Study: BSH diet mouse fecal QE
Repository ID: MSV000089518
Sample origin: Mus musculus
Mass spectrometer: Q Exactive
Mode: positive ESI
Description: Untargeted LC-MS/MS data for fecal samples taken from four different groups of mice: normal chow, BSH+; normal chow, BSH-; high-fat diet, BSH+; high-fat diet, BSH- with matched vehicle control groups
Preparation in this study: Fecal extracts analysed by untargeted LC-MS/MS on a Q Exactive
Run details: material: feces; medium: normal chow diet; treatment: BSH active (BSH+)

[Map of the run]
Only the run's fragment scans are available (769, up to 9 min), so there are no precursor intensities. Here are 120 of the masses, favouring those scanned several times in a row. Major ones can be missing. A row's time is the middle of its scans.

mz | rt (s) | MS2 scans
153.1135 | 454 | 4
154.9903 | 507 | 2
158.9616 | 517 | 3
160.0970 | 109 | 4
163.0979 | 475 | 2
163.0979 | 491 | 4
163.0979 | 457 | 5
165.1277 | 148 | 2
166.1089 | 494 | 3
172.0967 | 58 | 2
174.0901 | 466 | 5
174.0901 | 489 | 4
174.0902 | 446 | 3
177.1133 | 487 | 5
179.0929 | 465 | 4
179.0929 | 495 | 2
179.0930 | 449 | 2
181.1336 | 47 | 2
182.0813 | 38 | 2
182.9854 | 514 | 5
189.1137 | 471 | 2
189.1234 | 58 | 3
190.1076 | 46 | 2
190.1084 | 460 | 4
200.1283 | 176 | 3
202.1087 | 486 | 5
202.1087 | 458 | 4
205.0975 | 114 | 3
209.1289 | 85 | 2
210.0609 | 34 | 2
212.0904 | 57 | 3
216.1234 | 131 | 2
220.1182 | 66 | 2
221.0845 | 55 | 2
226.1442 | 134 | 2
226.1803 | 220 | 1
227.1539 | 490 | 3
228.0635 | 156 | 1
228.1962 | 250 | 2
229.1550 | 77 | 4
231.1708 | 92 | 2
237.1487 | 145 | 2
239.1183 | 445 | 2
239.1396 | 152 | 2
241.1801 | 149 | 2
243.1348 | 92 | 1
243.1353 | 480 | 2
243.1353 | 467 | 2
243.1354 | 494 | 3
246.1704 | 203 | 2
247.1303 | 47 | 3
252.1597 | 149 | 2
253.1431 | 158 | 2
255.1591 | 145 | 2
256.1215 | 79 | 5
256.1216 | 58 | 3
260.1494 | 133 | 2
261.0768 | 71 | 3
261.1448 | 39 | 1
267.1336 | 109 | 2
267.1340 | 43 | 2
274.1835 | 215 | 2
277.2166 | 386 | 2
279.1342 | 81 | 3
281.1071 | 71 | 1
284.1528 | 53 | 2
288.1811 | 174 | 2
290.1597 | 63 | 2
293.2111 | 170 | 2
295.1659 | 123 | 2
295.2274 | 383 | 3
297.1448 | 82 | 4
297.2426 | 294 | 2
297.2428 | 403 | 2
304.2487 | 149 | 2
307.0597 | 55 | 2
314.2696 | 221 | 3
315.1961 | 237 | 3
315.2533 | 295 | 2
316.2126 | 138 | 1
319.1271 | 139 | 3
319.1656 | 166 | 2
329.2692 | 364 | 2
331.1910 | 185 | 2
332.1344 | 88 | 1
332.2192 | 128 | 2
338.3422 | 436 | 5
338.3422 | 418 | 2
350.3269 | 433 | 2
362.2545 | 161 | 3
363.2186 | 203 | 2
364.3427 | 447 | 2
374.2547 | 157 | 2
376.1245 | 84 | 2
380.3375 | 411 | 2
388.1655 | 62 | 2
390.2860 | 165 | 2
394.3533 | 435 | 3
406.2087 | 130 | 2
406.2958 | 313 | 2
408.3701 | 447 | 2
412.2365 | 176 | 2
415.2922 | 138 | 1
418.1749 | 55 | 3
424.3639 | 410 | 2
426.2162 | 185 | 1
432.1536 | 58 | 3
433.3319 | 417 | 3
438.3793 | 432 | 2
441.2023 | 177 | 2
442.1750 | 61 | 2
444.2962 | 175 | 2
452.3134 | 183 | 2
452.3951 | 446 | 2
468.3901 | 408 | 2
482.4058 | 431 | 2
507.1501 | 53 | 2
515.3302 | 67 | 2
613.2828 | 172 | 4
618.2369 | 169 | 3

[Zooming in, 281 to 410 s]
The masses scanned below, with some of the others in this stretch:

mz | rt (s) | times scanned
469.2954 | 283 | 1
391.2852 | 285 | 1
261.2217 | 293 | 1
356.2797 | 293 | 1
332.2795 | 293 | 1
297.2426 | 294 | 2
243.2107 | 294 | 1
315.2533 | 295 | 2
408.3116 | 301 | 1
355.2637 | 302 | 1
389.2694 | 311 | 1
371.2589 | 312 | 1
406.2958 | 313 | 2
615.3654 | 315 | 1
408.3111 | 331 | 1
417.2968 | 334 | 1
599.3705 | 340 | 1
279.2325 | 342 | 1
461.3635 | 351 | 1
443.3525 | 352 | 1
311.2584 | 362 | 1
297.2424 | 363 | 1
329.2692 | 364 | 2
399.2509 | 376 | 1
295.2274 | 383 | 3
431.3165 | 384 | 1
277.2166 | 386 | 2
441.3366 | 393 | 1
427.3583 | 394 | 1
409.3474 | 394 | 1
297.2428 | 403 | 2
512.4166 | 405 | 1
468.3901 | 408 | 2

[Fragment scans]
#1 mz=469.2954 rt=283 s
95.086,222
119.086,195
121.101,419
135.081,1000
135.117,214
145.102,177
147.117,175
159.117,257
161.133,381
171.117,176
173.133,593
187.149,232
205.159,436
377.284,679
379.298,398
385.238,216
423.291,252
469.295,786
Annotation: Ion formula C29H41O5+; adduct and structure open. (p = 0.92).
Peak assignments: 95.086 C7H11+; 119.086 C9H11+; 121.101 C9H13+; 135.081 C9H11O+; 135.117 C10H15+; 145.102 C11H13+; 147.117 C11H15+; 159.117 C12H15+; 161.133 C12H17+; 171.117 C13H15+; 173.133 C13H17+; 187.149 C14H19+; 205.159 C14H21O+; 377.284 C27H37O+ loss of C2H4O4; 385.238 C24H33O4+ loss of C5H8O; 423.291 C28H39O3+ loss of CH2O2; 469.295 C29H41O5+ precursor

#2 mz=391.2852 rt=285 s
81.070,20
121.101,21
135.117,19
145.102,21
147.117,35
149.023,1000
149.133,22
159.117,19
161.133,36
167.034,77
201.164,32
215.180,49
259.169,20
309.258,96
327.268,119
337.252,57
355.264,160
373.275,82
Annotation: [M+H]+ of C24H38O4; best candidate, uncertain: 12-Ketolithocholic acid, CC(CCC(=O)O)C1CCC2C3CCC4CC(O)CCC4(C)C3CC(=O)C12C. (p = 0.56).
Ranked candidates for C24H38O4 [M+H]+: 12-Ketolithocholic acid, CC(CCC(=O)O)C1CCC2C3CCC4CC(O)CCC4(C)C3CC(=O)C12C: 0.56; 7beta-Hydroxy-12-oxo-5beta-cholan-24-oic Acid, CC(CCC(=O)O)C1CCC2C3C(O)CC4CCCCC4(C)C3CC(=O)C12C: 0.10; not listed: 0.34
Peak assignments: 149.023 C8H5O3+; 167.034 C8H7O4+; 215.180 C16H23+; 309.258 C23H33+; 327.268 C23H35O+ loss of CH2O2 + H2O; 337.252 C24H33O+ loss of 3 H2O; 355.264 C24H35O2+ loss of 2 H2O; 373.275 C24H37O3+ loss of H2O

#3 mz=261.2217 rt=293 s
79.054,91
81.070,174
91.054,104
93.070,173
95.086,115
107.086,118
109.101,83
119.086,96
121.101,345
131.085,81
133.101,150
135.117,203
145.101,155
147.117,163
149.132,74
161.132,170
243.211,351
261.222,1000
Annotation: Ion formula C18H29O+; adduct and structure open. (p = 1.00). Likely class: Fatty Acyls.
Peak assignments: 79.054 C6H7+; 81.070 C6H9+; 91.054 C7H7+; 93.070 C7H9+; 95.086 C7H11+; 107.086 C8H11+; 109.101 C8H13+; 119.086 C9H11+; 121.101 C9H13+; 131.085 C10H11+; 133.101 C10H13+; 135.117 C10H15+; 145.101 C11H13+; 147.117 C11H15+; 149.132 C11H17+; 161.132 C12H17+; 243.211 C18H27+ loss of H2O; 261.222 C18H29O+ precursor

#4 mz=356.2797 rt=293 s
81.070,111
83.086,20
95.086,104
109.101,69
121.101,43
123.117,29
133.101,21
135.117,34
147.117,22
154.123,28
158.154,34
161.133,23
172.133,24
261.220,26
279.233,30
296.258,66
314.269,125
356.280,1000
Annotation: Ion formula C20H38NO4+; adduct and structure open. (p = 0.99).
Peak assignments: 81.070 C6H9+; 83.086 C6H11+; 95.086 C7H11+; 109.101 C8H13+; 121.101 C9H13+; 123.117 C9H15+; 133.101 C10H13+; 135.117 C10H15+; 147.117 C11H15+; 154.123 C9H16NO+; 158.154 C9H20NO+; 161.133 C12H17+; 172.133 C9H18NO2+; 279.233 C18H31O2+ loss of C2H7NO2; 296.258 C18H34NO2+ loss of C2H4O2; 314.269 C18H36NO3+ loss of C2H2O; 356.280 C20H38NO4+ precursor

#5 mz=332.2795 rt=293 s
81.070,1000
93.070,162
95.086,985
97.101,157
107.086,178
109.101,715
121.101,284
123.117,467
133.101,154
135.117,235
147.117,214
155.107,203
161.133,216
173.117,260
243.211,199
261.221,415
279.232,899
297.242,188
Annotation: C18H38NO4+; most likely C18H34O4 as [M+NH4]+. No structure assigned. (p = 0.97).
Peak assignments: 81.070 C6H9+; 93.070 C7H9+; 95.086 C7H11+; 97.101 C7H13+; 107.086 C8H11+; 109.101 C8H13+; 121.101 C9H13+; 123.117 C9H15+; 133.101 C10H13+; 135.117 C10H15+; 147.117 C11H15+; 155.107 C9H15O2+; 161.133 C12H17+; 173.117 C9H17O3+; 243.211 C18H27+; 261.221 C18H29O+; 279.232 C18H31O2+ loss of 2 H2O + NH3; 297.242 C18H33O3+ loss of H2O + NH3

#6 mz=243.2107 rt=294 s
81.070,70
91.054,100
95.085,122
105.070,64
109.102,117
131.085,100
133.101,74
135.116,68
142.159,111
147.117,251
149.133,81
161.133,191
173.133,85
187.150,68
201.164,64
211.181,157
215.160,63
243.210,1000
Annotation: Ion formula C18H27+; adduct and structure open. (p = 0.98).
Ranked candidates: CC12CC=C3C4CCCCC4=CCC3C1CCC2 as [M+H]+: 0.25; CC12CCC3C4CCCC=C4CCC3C1CCC2O as [M+H-H2O]+: 0.03; not listed: 0.72
Peak assignments: 81.070 C6H9+; 91.054 C7H7+; 95.085 C7H11+; 105.070 C8H9+; 109.102 C8H13+; 131.085 C10H11+; 133.101 C10H13+; 135.116 C10H15+; 147.117 C11H15+ loss of C7H12; 149.133 C11H17+ loss of C7H10; 161.133 C12H17+ loss of C6H10; 173.133 C13H17+ loss of C5H10; 201.164 C15H21+ loss of C3H6; 243.210 C18H27+ precursor

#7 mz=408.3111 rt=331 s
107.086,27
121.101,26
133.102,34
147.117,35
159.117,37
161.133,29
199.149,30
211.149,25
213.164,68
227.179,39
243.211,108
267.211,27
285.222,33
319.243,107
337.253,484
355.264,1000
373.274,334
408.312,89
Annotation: Ion formula C24H42NO4+; adduct and structure open. (p = 1.00). Likely class: Steroids and steroid derivatives.
Peak assignments: 213.164 C16H21+; 243.211 C18H27+; 319.243 C24H31+; 337.253 C24H33O+; 355.264 C24H35O2+ loss of 2 H2O + NH3; 373.274 C24H37O3+ loss of H2O + NH3; 408.312 C24H42NO4+ precursor

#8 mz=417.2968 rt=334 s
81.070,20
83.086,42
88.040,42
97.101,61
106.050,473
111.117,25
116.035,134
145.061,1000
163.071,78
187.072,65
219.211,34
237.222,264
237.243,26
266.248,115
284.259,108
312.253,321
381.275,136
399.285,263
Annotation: C21H41N2O6+; most likely C21H40N2O6 as [M+H]+. No structure assigned. (p = 0.98). Likely class: Carboxylic acids and derivatives.
Ranked candidates for C21H40N2O6 [M+H]+: CCCCCCCCCCCCCC(O)CC(=O)NCC(=O)NC(CO)C(=O)O (in silico): 0.15; CC(C)CCCCCCCCCCC(O)CC(=O)NCC(=O)NC(CO)C(=O)O (in silico): 0.06; not listed: 0.79
Peak assignments: 83.086 C6H11+; 88.040 C3H6NO2+; 97.101 C7H13+; 106.050 C3H8NO3+; 116.035 C4H6NO3+; 145.061 C5H9N2O3+; 163.071 C5H11N2O4+; 187.072 C7H11N2O4+; 237.222 C16H29O+; 266.248 C17H32NO+; 284.259 C17H34NO2+; 312.253 C18H34NO3+; 381.275 C21H37N2O4+ loss of 2 H2O; 399.285 C21H39N2O5+ loss of H2O

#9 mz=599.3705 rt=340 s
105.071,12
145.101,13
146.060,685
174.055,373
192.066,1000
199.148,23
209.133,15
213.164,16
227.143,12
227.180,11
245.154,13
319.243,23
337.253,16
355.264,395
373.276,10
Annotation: C34H51N2O7+; most likely C34H47NO7 as [M+NH4]+. No structure assigned. (p = 0.98). Likely class: Steroids and steroid derivatives.
Ranked candidates for C34H47NO7 [M+NH4]+: CC(CCC(=O)O)C1CCC2C3C(O)CC4CC(OC(=O)CC5C(=O)Nc6ccccc65)CCC4(C)C3CC(O)C12C (in silico): 0.15; not listed: 0.85
Peak assignments: 146.060 C9H8NO+; 174.055 C10H8NO2+; 192.066 C10H10NO3+; 355.264 C24H35O2+

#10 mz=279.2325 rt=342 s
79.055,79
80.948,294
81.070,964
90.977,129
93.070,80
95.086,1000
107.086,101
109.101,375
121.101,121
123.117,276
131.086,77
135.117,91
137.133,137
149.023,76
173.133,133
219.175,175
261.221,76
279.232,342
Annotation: Likely the lipid FA 18:3 (C18H30O2, [M+H]+). (p = 0.82).
Peak assignments: 79.055 C6H7+; 81.070 C6H9+; 93.070 C7H9+; 95.086 C7H11+; 107.086 C8H11+; 109.101 C8H13+; 121.101 C9H13+; 123.117 C9H15+; 131.086 C10H11+; 135.117 C10H15+; 137.133 C10H17+; 219.175 C15H23O+ loss of C3H8O; 261.221 C18H29O+ loss of H2O; 279.232 C18H31O2+ precursor

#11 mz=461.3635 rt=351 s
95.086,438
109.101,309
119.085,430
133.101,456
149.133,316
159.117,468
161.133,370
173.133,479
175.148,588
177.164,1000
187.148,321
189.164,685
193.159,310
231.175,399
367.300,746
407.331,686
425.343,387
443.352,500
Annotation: C29H49O4+; most likely C29H48O4 as [M+H]+. No structure assigned. (p = 0.78).
Peak assignments: 95.086 C7H11+; 109.101 C8H13+; 119.085 C9H11+; 133.101 C10H13+; 149.133 C11H17+; 159.117 C12H15+; 161.133 C12H17+; 173.133 C13H17+; 175.148 C13H19+; 177.164 C13H21+; 187.148 C14H19+; 189.164 C14H21+; 193.159 C13H21O+; 231.175 C16H23O+; 367.300 C26H39O+; 407.331 C29H43O+ loss of 3 H2O; 425.343 C29H45O2+ loss of 2 H2O; 443.352 C29H47O3+ loss of H2O

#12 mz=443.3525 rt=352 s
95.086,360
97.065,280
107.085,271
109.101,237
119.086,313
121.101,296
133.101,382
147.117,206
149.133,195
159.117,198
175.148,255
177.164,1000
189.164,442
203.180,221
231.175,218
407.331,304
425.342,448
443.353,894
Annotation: Appears at about the same time as scan 11, and together they fit one molecule, C29H48O4, as [M+H]+ there and [M+H-H2O]+ here. That would make the ion C29H47O3+.
Peak assignments: 95.086 C7H11+; 107.085 C8H11+; 109.101 C8H13+; 119.086 C9H11+; 121.101 C9H13+; 133.101 C10H13+; 147.117 C11H15+; 149.133 C11H17+; 159.117 C12H15+; 175.148 C13H19+; 177.164 C13H21+; 189.164 C14H21+; 203.180 C15H23+; 231.175 C16H23O+; 407.331 C29H43O+ loss of 2 H2O; 425.342 C29H45O2+ loss of H2O; 443.353 C29H47O3+ precursor

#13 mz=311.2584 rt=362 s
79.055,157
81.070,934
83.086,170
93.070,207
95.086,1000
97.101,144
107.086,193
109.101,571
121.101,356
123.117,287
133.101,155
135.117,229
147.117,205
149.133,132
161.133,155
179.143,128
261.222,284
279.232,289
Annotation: Ion formula C19H35O3+; adduct and structure open. (p = 1.00).
Peak assignments: 79.055 C6H7+; 81.070 C6H9+; 83.086 C6H11+; 93.070 C7H9+; 95.086 C7H11+; 97.101 C7H13+; 107.086 C8H11+; 109.101 C8H13+; 121.101 C9H13+; 123.117 C9H15+; 133.101 C10H13+; 135.117 C10H15+; 147.117 C11H15+; 149.133 C11H17+; 161.133 C12H17+; 179.143 C12H19O+; 261.222 C18H29O+; 279.232 C18H31O2+ loss of CH4O

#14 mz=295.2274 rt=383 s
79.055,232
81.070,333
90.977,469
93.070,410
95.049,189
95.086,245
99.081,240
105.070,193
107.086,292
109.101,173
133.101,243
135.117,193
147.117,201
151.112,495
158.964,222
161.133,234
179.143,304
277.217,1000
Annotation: C18H31O3+; most likely C18H30O3 as [M+H]+. No structure assigned. (p = 0.87).
Peak assignments: 79.055 C6H7+; 81.070 C6H9+; 93.070 C7H9+; 95.049 C6H7O+; 95.086 C7H11+; 99.081 C6H11O+; 105.070 C8H9+; 107.086 C8H11+; 109.101 C8H13+; 133.101 C10H13+; 135.117 C10H15+; 147.117 C11H15+; 151.112 C10H15O+; 161.133 C12H17+; 179.143 C12H19O+; 277.217 C18H29O2+ loss of H2O

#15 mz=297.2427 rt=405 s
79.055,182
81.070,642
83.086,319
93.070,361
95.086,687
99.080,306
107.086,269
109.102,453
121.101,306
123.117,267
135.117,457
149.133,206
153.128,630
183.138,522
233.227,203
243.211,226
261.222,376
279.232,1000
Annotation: Likely the lipid FA 18:2;O (C18H32O3, [M+H]+). (p = 0.85).
Peak assignments: 79.055 C6H7+; 81.070 C6H9+; 83.086 C6H11+; 93.070 C7H9+; 95.086 C7H11+; 99.080 C6H11O+; 107.086 C8H11+; 109.102 C8H13+; 121.101 C9H13+; 123.117 C9H15+; 135.117 C10H15+; 149.133 C11H17+; 153.128 C10H17O+; 183.138 C11H19O2+; 233.227 C17H29+ loss of CH2O2 + H2O; 243.211 C18H27+ loss of 3 H2O; 261.222 C18H29O+ loss of 2 H2O; 279.232 C18H31O2+ loss of H2O

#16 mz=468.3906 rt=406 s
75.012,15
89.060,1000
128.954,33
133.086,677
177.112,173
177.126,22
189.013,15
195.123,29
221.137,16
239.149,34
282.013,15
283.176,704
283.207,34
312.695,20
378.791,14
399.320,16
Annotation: C24H54NO7+; most likely C24H50O7 as [M+NH4]+. No structure assigned. (p = 0.84). Likely class: Organooxygen compounds.
Ranked candidates for C24H50O7 [M+NH4]+: Hexaethylene glycol monododecyl ether, CCCCCCCCCCCCOCCOCCOCCOCCOCCOCCO: 0.38; CCCCCCCCCCC(C)OCCOCCOCCOCCOCCOCCO (in silico): 0.05; not listed: 0.57
Peak assignments: 283.176 C12H27O7+

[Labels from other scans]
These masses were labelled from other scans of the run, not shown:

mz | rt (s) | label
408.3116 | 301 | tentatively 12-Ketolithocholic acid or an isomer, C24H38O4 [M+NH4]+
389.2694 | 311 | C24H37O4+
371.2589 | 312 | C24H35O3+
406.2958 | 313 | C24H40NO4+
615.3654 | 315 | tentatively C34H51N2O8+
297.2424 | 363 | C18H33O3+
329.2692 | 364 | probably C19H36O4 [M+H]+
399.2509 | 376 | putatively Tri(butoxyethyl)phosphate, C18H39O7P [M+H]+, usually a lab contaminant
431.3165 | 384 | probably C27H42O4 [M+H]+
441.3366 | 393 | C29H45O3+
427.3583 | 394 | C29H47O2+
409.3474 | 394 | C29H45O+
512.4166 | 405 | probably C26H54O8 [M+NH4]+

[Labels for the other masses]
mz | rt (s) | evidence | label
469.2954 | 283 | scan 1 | C29H41O5+
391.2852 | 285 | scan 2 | tentatively 12-Ketolithocholic acid, C24H38O4 [M+H]+
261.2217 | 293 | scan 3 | C18H29O+
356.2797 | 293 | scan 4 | C20H38NO4+
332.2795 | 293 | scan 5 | probably C18H34O4 [M+NH4]+
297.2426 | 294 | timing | probably [M+H-H2O]+ of the molecule that gives 332.2795 (C18H34O4)
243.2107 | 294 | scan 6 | C18H27+
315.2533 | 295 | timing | probably [M+H]+ of the molecule that gives 332.2795 (C18H34O4)
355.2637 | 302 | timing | probably [M+H-2H2O]+ of the molecule that gives 408.3116 (tentatively 12-Ketolithocholic acid or an isomer)
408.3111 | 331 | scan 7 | C24H42NO4+
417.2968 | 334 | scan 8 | probably C21H40N2O6 [M+H]+
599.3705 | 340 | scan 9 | probably C34H47NO7 [M+NH4]+
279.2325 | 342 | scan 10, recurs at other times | likely FA 18:3, C18H30O2 [M+H]+ (perhaps background, or a peak's tail)
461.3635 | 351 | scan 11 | probably C29H48O4 [M+H]+
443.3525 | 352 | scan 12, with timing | probably [M+H-H2O]+ of the molecule that gives 461.3635 (C29H48O4)
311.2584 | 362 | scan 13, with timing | probably [M+H-H2O]+ of the molecule that gives 329.2692 (C19H36O4)
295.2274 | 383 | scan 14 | probably C18H30O3 [M+H]+
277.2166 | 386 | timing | probably [M+H-H2O]+ of the molecule that gives 295.2274 (C18H30O3)
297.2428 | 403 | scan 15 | likely FA 18:2;O, C18H32O3 [M+H]+
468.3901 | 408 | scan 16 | probably C24H50O7 [M+NH4]+

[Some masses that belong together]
- At 293 s, 3 masses probably come from one molecule, C18H34O4: 332.2795 [M+NH4]+, 315.2533 [M+H]+ and 297.2426 [M+H-H2O]+.
- At 301 s, 2 masses probably come from one molecule, tentatively 12-Ketolithocholic acid or an isomer (C24H38O4): 408.3116 [M+NH4]+ and 355.2637 [M+H-2H2O]+.
- At 351 s, 2 masses probably come from one molecule, C29H48O4: 461.3635 [M+H]+ and 443.3525 [M+H-H2O]+.
- At 364 s, 2 masses probably come from one molecule, C19H36O4: 329.2692 [M+H]+ and 311.2584 [M+H-H2O]+.
- At 383 s, 2 masses probably come from one molecule, C18H30O3: 295.2274 [M+H]+ and 277.2166 [M+H-H2O]+.